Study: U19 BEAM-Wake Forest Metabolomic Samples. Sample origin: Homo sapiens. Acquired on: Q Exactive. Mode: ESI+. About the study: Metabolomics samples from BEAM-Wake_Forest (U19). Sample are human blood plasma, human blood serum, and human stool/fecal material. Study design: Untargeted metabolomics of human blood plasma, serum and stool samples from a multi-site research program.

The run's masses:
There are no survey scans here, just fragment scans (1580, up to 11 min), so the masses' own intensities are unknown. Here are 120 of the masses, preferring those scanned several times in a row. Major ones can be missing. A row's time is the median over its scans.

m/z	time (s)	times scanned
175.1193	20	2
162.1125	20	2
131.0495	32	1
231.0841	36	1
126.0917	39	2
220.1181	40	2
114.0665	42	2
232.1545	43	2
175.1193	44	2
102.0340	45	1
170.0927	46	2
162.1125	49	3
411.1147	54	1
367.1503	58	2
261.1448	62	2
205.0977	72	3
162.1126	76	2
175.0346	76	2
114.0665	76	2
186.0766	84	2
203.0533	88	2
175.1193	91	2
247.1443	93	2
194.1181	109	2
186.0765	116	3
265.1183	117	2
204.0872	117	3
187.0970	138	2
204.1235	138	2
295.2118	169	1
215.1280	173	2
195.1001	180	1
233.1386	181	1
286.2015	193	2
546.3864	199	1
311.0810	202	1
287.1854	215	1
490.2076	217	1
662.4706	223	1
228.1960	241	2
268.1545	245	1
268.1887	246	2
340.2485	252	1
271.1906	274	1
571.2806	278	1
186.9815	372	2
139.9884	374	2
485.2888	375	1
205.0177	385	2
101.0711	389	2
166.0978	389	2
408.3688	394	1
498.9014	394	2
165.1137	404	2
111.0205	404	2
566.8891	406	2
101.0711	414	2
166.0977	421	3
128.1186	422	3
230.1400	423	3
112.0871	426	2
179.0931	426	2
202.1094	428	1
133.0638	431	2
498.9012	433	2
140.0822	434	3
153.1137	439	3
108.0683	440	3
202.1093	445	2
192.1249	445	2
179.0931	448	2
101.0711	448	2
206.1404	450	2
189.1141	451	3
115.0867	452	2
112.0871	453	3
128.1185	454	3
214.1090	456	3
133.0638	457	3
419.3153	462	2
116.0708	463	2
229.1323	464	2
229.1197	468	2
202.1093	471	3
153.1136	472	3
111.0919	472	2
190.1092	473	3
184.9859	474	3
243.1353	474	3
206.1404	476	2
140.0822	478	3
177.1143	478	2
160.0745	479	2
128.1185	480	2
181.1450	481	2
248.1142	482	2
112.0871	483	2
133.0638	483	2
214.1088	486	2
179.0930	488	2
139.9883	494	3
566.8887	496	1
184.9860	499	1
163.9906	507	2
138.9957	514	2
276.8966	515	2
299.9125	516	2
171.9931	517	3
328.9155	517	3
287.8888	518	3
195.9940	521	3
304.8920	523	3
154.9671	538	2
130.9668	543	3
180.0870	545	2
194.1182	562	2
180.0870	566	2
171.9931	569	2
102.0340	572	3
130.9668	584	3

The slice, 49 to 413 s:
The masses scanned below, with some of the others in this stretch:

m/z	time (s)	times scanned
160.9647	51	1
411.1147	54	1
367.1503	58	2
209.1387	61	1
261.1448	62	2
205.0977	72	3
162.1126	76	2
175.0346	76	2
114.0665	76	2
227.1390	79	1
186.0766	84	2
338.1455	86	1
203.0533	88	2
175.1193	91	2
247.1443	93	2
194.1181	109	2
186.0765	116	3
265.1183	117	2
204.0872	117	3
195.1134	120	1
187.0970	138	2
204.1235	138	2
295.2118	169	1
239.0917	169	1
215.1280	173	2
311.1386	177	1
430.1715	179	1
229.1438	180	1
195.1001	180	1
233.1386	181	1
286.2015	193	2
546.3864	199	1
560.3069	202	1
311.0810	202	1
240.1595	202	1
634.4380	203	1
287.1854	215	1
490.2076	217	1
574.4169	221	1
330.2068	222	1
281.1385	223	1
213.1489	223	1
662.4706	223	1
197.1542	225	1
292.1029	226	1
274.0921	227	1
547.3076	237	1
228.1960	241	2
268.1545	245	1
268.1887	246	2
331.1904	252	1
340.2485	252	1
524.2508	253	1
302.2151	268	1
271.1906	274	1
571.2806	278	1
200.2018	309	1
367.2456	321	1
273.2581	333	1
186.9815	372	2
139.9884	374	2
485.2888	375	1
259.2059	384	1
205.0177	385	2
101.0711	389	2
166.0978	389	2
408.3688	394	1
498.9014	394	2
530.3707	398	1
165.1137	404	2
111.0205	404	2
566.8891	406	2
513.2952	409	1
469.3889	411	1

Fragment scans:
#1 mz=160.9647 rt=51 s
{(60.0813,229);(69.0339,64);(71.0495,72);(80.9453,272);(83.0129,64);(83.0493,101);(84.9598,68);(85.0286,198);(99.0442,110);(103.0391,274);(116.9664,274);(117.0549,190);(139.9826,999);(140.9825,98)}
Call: Likely inorganic or metal-containing ion.

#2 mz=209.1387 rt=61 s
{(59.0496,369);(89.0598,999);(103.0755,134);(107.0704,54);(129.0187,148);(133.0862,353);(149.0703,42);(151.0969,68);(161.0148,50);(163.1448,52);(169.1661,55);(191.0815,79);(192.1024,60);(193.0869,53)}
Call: Likely formula C9H20O5 ([M+H]+, ion C9H21O5+). Likely class: Organooxygen compounds.
Fragment ions:
- m/z 59.0496 C3H7O+
- m/z 89.0598 C4H9O2+
- m/z 103.0755 C5H11O2+
- m/z 107.0704 C4H11O3+
- m/z 133.0862 C6H13O3+ (C3H8O2 lost)
- m/z 151.0969 C6H15O4+ (C3H6O lost)
Possible structures for C9H20O5 [M+H]+ (probability):
- 2-[2-[2-(2-hydroxyethoxy)ethoxy]ethoxy]propan-1-ol, CC(CO)OCCOCCOCCO (in silico): 16%
- COCCOCCOCCOCCO: 6%
- something else: 78%

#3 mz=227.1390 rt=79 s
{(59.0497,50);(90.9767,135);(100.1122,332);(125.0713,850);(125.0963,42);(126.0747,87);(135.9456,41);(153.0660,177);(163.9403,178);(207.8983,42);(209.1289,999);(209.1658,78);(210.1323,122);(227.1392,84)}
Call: Likely formula C11H18N2O3 ([M+H]+, ion C11H19N2O3+).
Fragment ions:
- m/z 59.0497 C3H7O+
- m/z 100.1122 C6H14N+
- m/z 125.0713 C6H9N2O+
- m/z 125.0963 C8H13O+
- m/z 153.0660 C7H9N2O2+ (C4H10O lost)
- m/z 209.1289 C11H17N2O2+ (H2O lost)
- m/z 227.1392 C11H19N2O3+ (precursor)

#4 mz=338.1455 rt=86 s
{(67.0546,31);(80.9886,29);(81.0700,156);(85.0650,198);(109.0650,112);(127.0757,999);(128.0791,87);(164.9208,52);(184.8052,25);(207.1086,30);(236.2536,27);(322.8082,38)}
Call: Likely formula C13H20O9 ([M+NH4]+, ion C13H24NO9+).
Fragment ions:
- m/z 81.0700 C6H9+
- m/z 85.0650 C5H9O+
- m/z 109.0650 C7H9O+
- m/z 127.0757 C7H11O2+

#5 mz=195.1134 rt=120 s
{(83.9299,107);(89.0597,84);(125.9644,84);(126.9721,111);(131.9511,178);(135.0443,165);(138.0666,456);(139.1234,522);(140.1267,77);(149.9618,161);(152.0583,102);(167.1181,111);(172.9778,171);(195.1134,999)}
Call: Ion formula probably C10H15N2O2+.

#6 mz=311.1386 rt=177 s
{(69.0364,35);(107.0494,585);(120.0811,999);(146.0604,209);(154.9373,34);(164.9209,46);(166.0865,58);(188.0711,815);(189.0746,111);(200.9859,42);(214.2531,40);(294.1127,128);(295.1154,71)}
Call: Likely formula C18H18N2O3 ([M+H]+, ion C18H19N2O3+).
Fragment ions:
- m/z 107.0494 C7H7O+
- m/z 120.0811 C8H10N+
- m/z 146.0604 C9H8NO+
- m/z 166.0865 C9H12NO2+
- m/z 188.0711 C11H10NO2+
- m/z 294.1127 C18H16NO3+ (NH3 lost)
Possible structures for C18H18N2O3 [M+H]+ (probability):
- O=C(O)C(Cc1c[nH]c2ccccc12)NCc1ccc(O)cc1: 14%
- something else: 86%

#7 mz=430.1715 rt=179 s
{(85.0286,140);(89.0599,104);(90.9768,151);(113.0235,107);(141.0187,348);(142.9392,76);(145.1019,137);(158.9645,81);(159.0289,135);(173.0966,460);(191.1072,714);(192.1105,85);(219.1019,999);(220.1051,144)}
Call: Likely formula C19H24O10 ([M+NH4]+, ion C19H28NO10+).
Fragment ions:
- m/z 85.0286 C4H5O2+
- m/z 89.0599 C4H9O2+
- m/z 113.0235 C5H5O3+
- m/z 141.0187 C6H5O4+
- m/z 145.1019 C11H13+
- m/z 159.0289 C6H7O5+
- m/z 173.0966 C12H13O+
- m/z 191.1072 C12H15O2+
- m/z 219.1019 C13H15O3+
Possible structures for C19H24O10 [M+NH4]+ (probability):
- CC(Cc1ccc(C(C)C(=O)OC2OC(C(=O)O)C(O)C(O)C2O)cc1)C(=O)O: 14%
- CC(Cc1ccc(C(C)C(=O)O)cc1)C(=O)OC1OC(C(=O)O)C(O)C(O)C1O (in silico): 4%
- something else: 82%

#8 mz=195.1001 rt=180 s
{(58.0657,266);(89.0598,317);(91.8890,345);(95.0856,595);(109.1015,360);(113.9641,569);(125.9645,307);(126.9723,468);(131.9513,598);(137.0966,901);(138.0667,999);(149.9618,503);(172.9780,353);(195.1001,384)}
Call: Ion formula probably C9H16NaO3+. This spectrum alone may not be enough to confirm it.

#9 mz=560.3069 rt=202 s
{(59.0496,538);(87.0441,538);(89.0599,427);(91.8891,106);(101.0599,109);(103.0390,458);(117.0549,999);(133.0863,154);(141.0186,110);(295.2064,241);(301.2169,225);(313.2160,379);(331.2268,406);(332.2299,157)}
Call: Ion formula probably C27H46NO11+. This scan alone may not settle the call.
Fragment ions:
- m/z 59.0496 C3H7O+
- m/z 87.0441 C4H7O2+
- m/z 89.0599 C4H9O2+
- m/z 101.0599 C5H9O2+
- m/z 103.0390 C4H7O3+
- m/z 117.0549 C5H9O3+
- m/z 133.0863 C6H13O3+
- m/z 141.0186 C6H5O4+
- m/z 295.2064 C21H27O+
- m/z 301.2169 C20H29O2+
- m/z 331.2268 C21H31O3+

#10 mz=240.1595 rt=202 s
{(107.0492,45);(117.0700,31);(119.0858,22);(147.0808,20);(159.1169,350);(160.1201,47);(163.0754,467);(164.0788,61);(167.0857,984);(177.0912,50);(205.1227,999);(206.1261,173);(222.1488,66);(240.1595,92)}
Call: Likely 2-Hydroxyibuprofen, CC(C(=O)O)c1ccc(CC(C)(C)O)cc1 (C13H18O3, [M+NH4]+). Likely class: Phenylpropanoic acids.
Fragment ions:
- m/z 107.0492 C7H7O+
- m/z 159.1169 C12H15+
- m/z 163.0754 C10H11O2+
- m/z 177.0912 C11H13O2+
- m/z 205.1227 C13H17O2+ (H2O + NH3 lost)
- m/z 222.1488 C13H20NO2+ (H2O lost)
- m/z 240.1595 C13H22NO3+ (precursor)
Possible structures for C13H18O3 [M+NH4]+ (probability):
- 2-Hydroxyibuprofen, CC(C(=O)O)c1ccc(CC(C)(C)O)cc1: 81%
- 1-Hydroxyibuprofen, CC(C(=O)O)c1ccc(C(O)C(C)C)cc1: 3%
- something else: 16%

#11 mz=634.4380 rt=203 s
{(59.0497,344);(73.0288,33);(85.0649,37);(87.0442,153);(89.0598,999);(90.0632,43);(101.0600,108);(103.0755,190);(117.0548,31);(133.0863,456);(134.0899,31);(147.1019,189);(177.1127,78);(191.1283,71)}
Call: Likely formula C29H60O13 ([M+NH4]+, ion C29H64NO13+). Likely class: Organooxygen compounds.
Fragment ions:
- m/z 59.0497 C3H7O+
- m/z 87.0442 C4H7O2+
- m/z 89.0598 C4H9O2+
- m/z 101.0600 C5H9O2+
- m/z 103.0755 C5H11O2+
- m/z 133.0863 C6H13O3+
- m/z 147.1019 C7H15O3+
- m/z 177.1127 C8H17O4+
- m/z 191.1283 C9H19O4+
Possible structures for C29H60O13 [M+NH4]+ (probability):
- CCCCOCCOCCOCCOCCOCCOCCOCCOCCOCCOCCOCCOCCOC: 14%
- something else: 86%

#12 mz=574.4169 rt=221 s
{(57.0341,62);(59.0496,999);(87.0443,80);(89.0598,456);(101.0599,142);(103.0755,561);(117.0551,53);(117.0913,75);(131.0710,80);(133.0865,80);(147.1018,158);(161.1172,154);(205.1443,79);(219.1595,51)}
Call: Likely formula C27H56O11 ([M+NH4]+, ion C27H60NO11+). Likely class: Organooxygen compounds.
Fragment ions:
- m/z 57.0341 C3H5O+
- m/z 59.0496 C3H7O+
- m/z 87.0443 C4H7O2+
- m/z 89.0598 C4H9O2+
- m/z 101.0599 C5H9O2+
- m/z 103.0755 C5H11O2+
- m/z 117.0551 C5H9O3+
- m/z 117.0913 C6H13O2+
- m/z 131.0710 C6H11O3+
- m/z 133.0865 C6H13O3+
- m/z 147.1018 C7H15O3+
- m/z 161.1172 C8H17O3+
- m/z 205.1443 C10H21O4+
- m/z 219.1595 C11H23O4+

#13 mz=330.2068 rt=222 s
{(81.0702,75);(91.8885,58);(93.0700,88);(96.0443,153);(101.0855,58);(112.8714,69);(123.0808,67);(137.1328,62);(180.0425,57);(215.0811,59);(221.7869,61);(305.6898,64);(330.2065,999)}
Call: Ion formula probably C20H28NO3+.
Fragment ions:
- m/z 81.0702 C6H9+
- m/z 93.0700 C7H9+
- m/z 96.0443 C5H6NO+
- m/z 123.0808 C8H11O+
- m/z 137.1328 C10H17+
- m/z 330.2065 C20H28NO3+ (precursor)

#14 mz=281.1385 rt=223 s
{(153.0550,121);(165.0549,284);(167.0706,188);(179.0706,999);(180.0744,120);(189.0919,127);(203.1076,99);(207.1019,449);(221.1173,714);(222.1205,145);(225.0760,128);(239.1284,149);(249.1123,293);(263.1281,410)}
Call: The ion is C15H21O5+.
Fragment ions:
- m/z 153.0550 C8H9O3+
- m/z 165.0549 C9H9O3+
- m/z 167.0706 C9H11O3+
- m/z 179.0706 C10H11O3+
- m/z 189.0919 C12H13O2+ (C3H8O3 lost)
- m/z 203.1076 C13H15O2+ (C2H6O3 lost)
- m/z 207.1019 C12H15O3+ (C3H6O2 lost)
- m/z 221.1173 C13H17O3+ (C2H4O2 lost)
- m/z 225.0760 C11H13O5+ (C4H8 lost)
- m/z 239.1284 C13H19O4+ (C2H2O lost)
- m/z 249.1123 C14H17O4+ (CH4O lost)
- m/z 263.1281 C15H19O4+ (H2O lost)

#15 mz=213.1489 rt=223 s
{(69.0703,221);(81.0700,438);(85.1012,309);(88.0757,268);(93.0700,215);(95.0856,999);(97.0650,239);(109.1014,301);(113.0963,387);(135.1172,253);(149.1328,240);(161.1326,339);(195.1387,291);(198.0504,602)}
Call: The ion is C12H21O3+.
Fragment ions:
- m/z 69.0703 C5H9+
- m/z 81.0700 C6H9+
- m/z 85.1012 C6H13+
- m/z 93.0700 C7H9+
- m/z 95.0856 C7H11+
- m/z 97.0650 C6H9O+
- m/z 109.1014 C8H13+
- m/z 113.0963 C7H13O+
- m/z 135.1172 C10H15+ (C2H6O3 lost)
- m/z 149.1328 C11H17+ (CH2O2 + H2O lost)
- m/z 195.1387 C12H19O2+ (H2O lost)

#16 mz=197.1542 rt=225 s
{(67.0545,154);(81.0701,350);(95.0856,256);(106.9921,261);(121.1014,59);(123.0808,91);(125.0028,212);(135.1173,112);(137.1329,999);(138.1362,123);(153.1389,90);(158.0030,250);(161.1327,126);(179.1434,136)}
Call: The ion is C12H21O2+.
Fragment ions:
- m/z 67.0545 C5H7+
- m/z 81.0701 C6H9+
- m/z 95.0856 C7H11+
- m/z 121.1014 C9H13+ (C3H8O2 lost)
- m/z 123.0808 C8H11O+ (C4H10O lost)
- m/z 135.1173 C10H15+ (C2H6O2 lost)
- m/z 137.1329 C10H17+ (C2H4O2 lost)
- m/z 161.1327 C12H17+ (2 H2O lost)
- m/z 179.1434 C12H19O+ (H2O lost)

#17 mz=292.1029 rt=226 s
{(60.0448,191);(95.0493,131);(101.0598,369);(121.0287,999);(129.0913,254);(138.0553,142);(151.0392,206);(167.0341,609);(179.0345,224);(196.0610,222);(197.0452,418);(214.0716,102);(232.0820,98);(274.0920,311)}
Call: The ion is C11H18NO8+.
Fragment ions:
- m/z 60.0448 C2H6NO+
- m/z 95.0493 C6H7O+
- m/z 101.0598 C5H9O2+
- m/z 121.0287 C7H5O2+
- m/z 129.0913 C7H13O2+
- m/z 138.0553 C7H8NO2+
- m/z 151.0392 C8H7O3+
- m/z 167.0341 C8H7O4+
- m/z 179.0345 C9H7O4+
- m/z 196.0610 C9H10NO4+
- m/z 197.0452 C9H9O5+
- m/z 214.0716 C9H12NO5+ (C2H6O3 lost)
- m/z 232.0820 C9H14NO6+ (C2H4O2 lost)
- m/z 274.0920 C11H16NO7+ (H2O lost)

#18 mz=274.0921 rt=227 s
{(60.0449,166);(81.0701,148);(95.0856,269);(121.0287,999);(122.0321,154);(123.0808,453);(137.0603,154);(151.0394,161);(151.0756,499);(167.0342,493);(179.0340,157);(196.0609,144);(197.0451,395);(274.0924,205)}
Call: The ion is C11H16NO7+.
Fragment ions:
- m/z 60.0449 C2H6NO+
- m/z 81.0701 C6H9+
- m/z 95.0856 C7H11+
- m/z 121.0287 C7H5O2+
- m/z 123.0808 C8H11O+
- m/z 137.0603 C8H9O2+
- m/z 151.0394 C8H7O3+
- m/z 151.0756 C9H11O2+
- m/z 167.0342 C8H7O4+
- m/z 179.0340 C9H7O4+
- m/z 196.0609 C9H10NO4+ (C2H6O3 lost)
- m/z 197.0451 C9H9O5+ (C2H7NO2 lost)
- m/z 274.0924 C11H16NO7+ (precursor)

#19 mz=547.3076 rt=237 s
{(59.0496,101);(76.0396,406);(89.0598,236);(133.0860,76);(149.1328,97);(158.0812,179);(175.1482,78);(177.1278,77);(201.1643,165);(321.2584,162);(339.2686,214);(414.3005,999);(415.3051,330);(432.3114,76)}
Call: The ion is C26H47N2O8S+. Likely class: Steroids and steroid derivatives.
Fragment ions:
- m/z 59.0496 C3H7O+
- m/z 76.0396 C2H6NO2+
- m/z 89.0598 C4H9O2+
- m/z 133.0860 C6H13O3+
- m/z 149.1328 C11H17+
- m/z 158.0812 C7H12NO3+
- m/z 175.1482 C13H19+
- m/z 177.1278 C12H17O+
- m/z 201.1643 C15H21+
- m/z 339.2686 C24H35O+

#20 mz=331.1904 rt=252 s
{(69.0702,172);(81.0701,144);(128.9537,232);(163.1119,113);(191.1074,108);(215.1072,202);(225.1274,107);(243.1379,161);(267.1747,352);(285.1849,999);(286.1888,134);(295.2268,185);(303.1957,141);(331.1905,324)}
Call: The ion is C20H27O4+.
Fragment ions:
- m/z 69.0702 C5H9+
- m/z 81.0701 C6H9+
- m/z 163.1119 C11H15O+
- m/z 191.1074 C12H15O2+
- m/z 215.1072 C14H15O2+
- m/z 225.1274 C16H17O+
- m/z 243.1379 C16H19O2+ (C4H8O2 lost)
- m/z 267.1747 C19H23O+ (CH2O2 + H2O lost)
- m/z 285.1849 C19H25O2+ (CH2O2 lost)
- m/z 303.1957 C19H27O3+ (CO lost)
- m/z 331.1905 C20H27O4+ (precursor)

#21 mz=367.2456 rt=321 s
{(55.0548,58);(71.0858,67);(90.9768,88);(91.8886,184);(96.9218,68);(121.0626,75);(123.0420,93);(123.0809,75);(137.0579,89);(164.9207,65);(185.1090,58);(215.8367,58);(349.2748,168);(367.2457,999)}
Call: Ion formula probably C19H36NaO5+. This ion alone may not settle the call.

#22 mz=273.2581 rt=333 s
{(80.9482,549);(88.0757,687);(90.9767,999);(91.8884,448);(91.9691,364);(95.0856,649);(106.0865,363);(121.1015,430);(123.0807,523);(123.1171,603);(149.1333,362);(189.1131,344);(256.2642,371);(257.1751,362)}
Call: The ion is C20H33+. This scan alone may not settle the call. Much of the strong signal is not assigned to this ion.

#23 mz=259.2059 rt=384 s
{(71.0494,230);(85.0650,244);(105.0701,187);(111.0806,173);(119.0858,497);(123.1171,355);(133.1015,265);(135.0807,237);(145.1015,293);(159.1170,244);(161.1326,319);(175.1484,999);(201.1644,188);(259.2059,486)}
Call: The ion is C18H27O+. Likely class: Prenol lipids.
Fragment ions:
- m/z 71.0494 C4H7O+
- m/z 85.0650 C5H9O+
- m/z 105.0701 C8H9+
- m/z 111.0806 C7H11O+
- m/z 119.0858 C9H11+
- m/z 123.1171 C9H15+
- m/z 133.1015 C10H13+
- m/z 135.0807 C9H11O+
- m/z 145.1015 C11H13+
- m/z 159.1170 C12H15+
- m/z 161.1326 C12H17+ (C6H10O lost)
- m/z 175.1484 C13H19+ (C5H8O lost)
- m/z 201.1644 C15H21+ (C3H6O lost)
- m/z 259.2059 C18H27O+ (precursor)

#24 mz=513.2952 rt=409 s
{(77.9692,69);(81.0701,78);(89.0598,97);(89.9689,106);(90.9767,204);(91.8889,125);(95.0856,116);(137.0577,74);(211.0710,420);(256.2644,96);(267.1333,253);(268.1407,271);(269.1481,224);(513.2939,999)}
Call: By mass alone: 95.0856 C7H11+, 89.0598 C4H9O2+, 81.0701 C6H9+. Often a marker: 89.0598 (polyethylene glycol unit); isomers are possible. Formula: undetermined. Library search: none.

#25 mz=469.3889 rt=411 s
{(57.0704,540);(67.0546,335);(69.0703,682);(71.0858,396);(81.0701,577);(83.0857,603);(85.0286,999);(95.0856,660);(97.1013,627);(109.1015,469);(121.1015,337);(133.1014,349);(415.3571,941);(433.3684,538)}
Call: Ion formula probably C28H53O5+. This ion alone may not settle the call.
Fragment ions:
- m/z 57.0704 C4H9+
- m/z 67.0546 C5H7+
- m/z 69.0703 C5H9+
- m/z 71.0858 C5H11+
- m/z 81.0701 C6H9+
- m/z 83.0857 C6H11+
- m/z 85.0286 C4H5O2+
- m/z 95.0856 C7H11+
- m/z 97.1013 C7H13+
- m/z 109.1015 C8H13+
- m/z 121.1015 C9H13+
- m/z 133.1014 C10H13+
- m/z 415.3571 C28H47O2+ (3 H2O lost)
- m/z 433.3684 C28H49O3+ (2 H2O lost)

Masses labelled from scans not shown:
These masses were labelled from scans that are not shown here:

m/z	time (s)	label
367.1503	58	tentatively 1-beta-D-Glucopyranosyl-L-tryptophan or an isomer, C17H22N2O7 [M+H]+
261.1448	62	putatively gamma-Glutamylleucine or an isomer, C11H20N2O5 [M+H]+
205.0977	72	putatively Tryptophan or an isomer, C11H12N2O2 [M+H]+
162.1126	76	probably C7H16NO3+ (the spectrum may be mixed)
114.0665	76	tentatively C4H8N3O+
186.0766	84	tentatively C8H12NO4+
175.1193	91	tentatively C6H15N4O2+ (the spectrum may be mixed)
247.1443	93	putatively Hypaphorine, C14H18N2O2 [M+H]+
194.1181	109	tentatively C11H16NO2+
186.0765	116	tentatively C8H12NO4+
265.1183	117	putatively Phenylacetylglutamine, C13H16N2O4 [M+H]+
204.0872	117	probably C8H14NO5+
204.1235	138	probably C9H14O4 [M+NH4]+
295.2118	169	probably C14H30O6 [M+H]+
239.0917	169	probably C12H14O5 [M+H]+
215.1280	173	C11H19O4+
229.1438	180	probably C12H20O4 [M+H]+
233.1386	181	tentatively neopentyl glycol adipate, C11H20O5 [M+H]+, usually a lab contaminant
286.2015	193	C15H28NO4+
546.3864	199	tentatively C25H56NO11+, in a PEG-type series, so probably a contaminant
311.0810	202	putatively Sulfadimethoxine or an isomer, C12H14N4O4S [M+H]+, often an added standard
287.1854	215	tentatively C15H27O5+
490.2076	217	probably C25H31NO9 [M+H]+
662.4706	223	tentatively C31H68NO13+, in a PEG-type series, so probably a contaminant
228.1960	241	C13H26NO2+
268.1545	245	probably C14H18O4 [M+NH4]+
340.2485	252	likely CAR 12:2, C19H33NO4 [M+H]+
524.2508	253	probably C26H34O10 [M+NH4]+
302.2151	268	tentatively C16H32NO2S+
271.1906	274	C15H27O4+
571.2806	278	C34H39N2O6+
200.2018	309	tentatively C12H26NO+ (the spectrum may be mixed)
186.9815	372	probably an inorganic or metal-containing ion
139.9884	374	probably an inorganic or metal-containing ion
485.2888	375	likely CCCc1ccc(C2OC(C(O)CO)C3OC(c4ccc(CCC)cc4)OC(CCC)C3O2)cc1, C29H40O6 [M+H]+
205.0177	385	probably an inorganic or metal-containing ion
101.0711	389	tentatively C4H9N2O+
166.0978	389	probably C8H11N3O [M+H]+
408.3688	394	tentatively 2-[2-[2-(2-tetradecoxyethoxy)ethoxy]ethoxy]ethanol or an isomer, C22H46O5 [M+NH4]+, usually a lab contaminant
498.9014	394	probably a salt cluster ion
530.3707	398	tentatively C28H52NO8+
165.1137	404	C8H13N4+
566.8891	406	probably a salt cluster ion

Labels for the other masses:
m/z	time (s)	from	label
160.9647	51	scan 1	probably an inorganic or metal-containing ion
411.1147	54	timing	probably [M+2Na-H]+ of the molecule that gives 367.1503 (tentatively 1-beta-D-Glucopyranosyl-L-tryptophan or an isomer)
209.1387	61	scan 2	probably C9H20O5 [M+H]+
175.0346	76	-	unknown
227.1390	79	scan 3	probably C11H18N2O3 [M+H]+
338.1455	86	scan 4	probably C13H20O9 [M+NH4]+
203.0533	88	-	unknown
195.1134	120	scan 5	tentatively C10H15N2O2+
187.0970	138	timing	probably [M+H]+ of the molecule that gives 204.1235 (C9H14O4)
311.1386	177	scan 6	probably C18H18N2O3 [M+H]+
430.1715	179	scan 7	probably C19H24O10 [M+NH4]+
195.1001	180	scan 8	tentatively C9H16NaO3+
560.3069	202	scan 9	tentatively C27H46NO11+
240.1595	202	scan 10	likely 2-Hydroxyibuprofen, C13H18O3 [M+NH4]+
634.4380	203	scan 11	probably C29H60O13 [M+NH4]+, in a PEG-type series, so probably a contaminant
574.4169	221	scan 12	probably C27H56O11 [M+NH4]+, in a PEG-type series, so probably a contaminant
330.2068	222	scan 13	tentatively C20H28NO3+
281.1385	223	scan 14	C15H21O5+
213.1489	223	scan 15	C12H21O3+
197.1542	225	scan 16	C12H21O2+
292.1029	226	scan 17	C11H18NO8+
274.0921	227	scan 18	C11H16NO7+
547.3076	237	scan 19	C26H47N2O8S+
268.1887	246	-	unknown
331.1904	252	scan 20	C20H27O4+
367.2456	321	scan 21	tentatively C19H36NaO5+
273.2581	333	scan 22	probably C20H33+ (the spectrum may be mixed)
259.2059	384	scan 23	C18H27O+
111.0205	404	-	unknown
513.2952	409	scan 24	unknown
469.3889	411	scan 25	tentatively C28H53O5+

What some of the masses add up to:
- At 58 s, 2 masses probably come from one molecule, tentatively 1-beta-D-Glucopyranosyl-L-tryptophan or an isomer (C17H22N2O7): 367.1503 [M+H]+ and 411.1147 [M+2Na-H]+.
- At 138 s, 2 masses probably come from one molecule, C9H14O4: 204.1235 [M+NH4]+ and 187.0970 [M+H]+.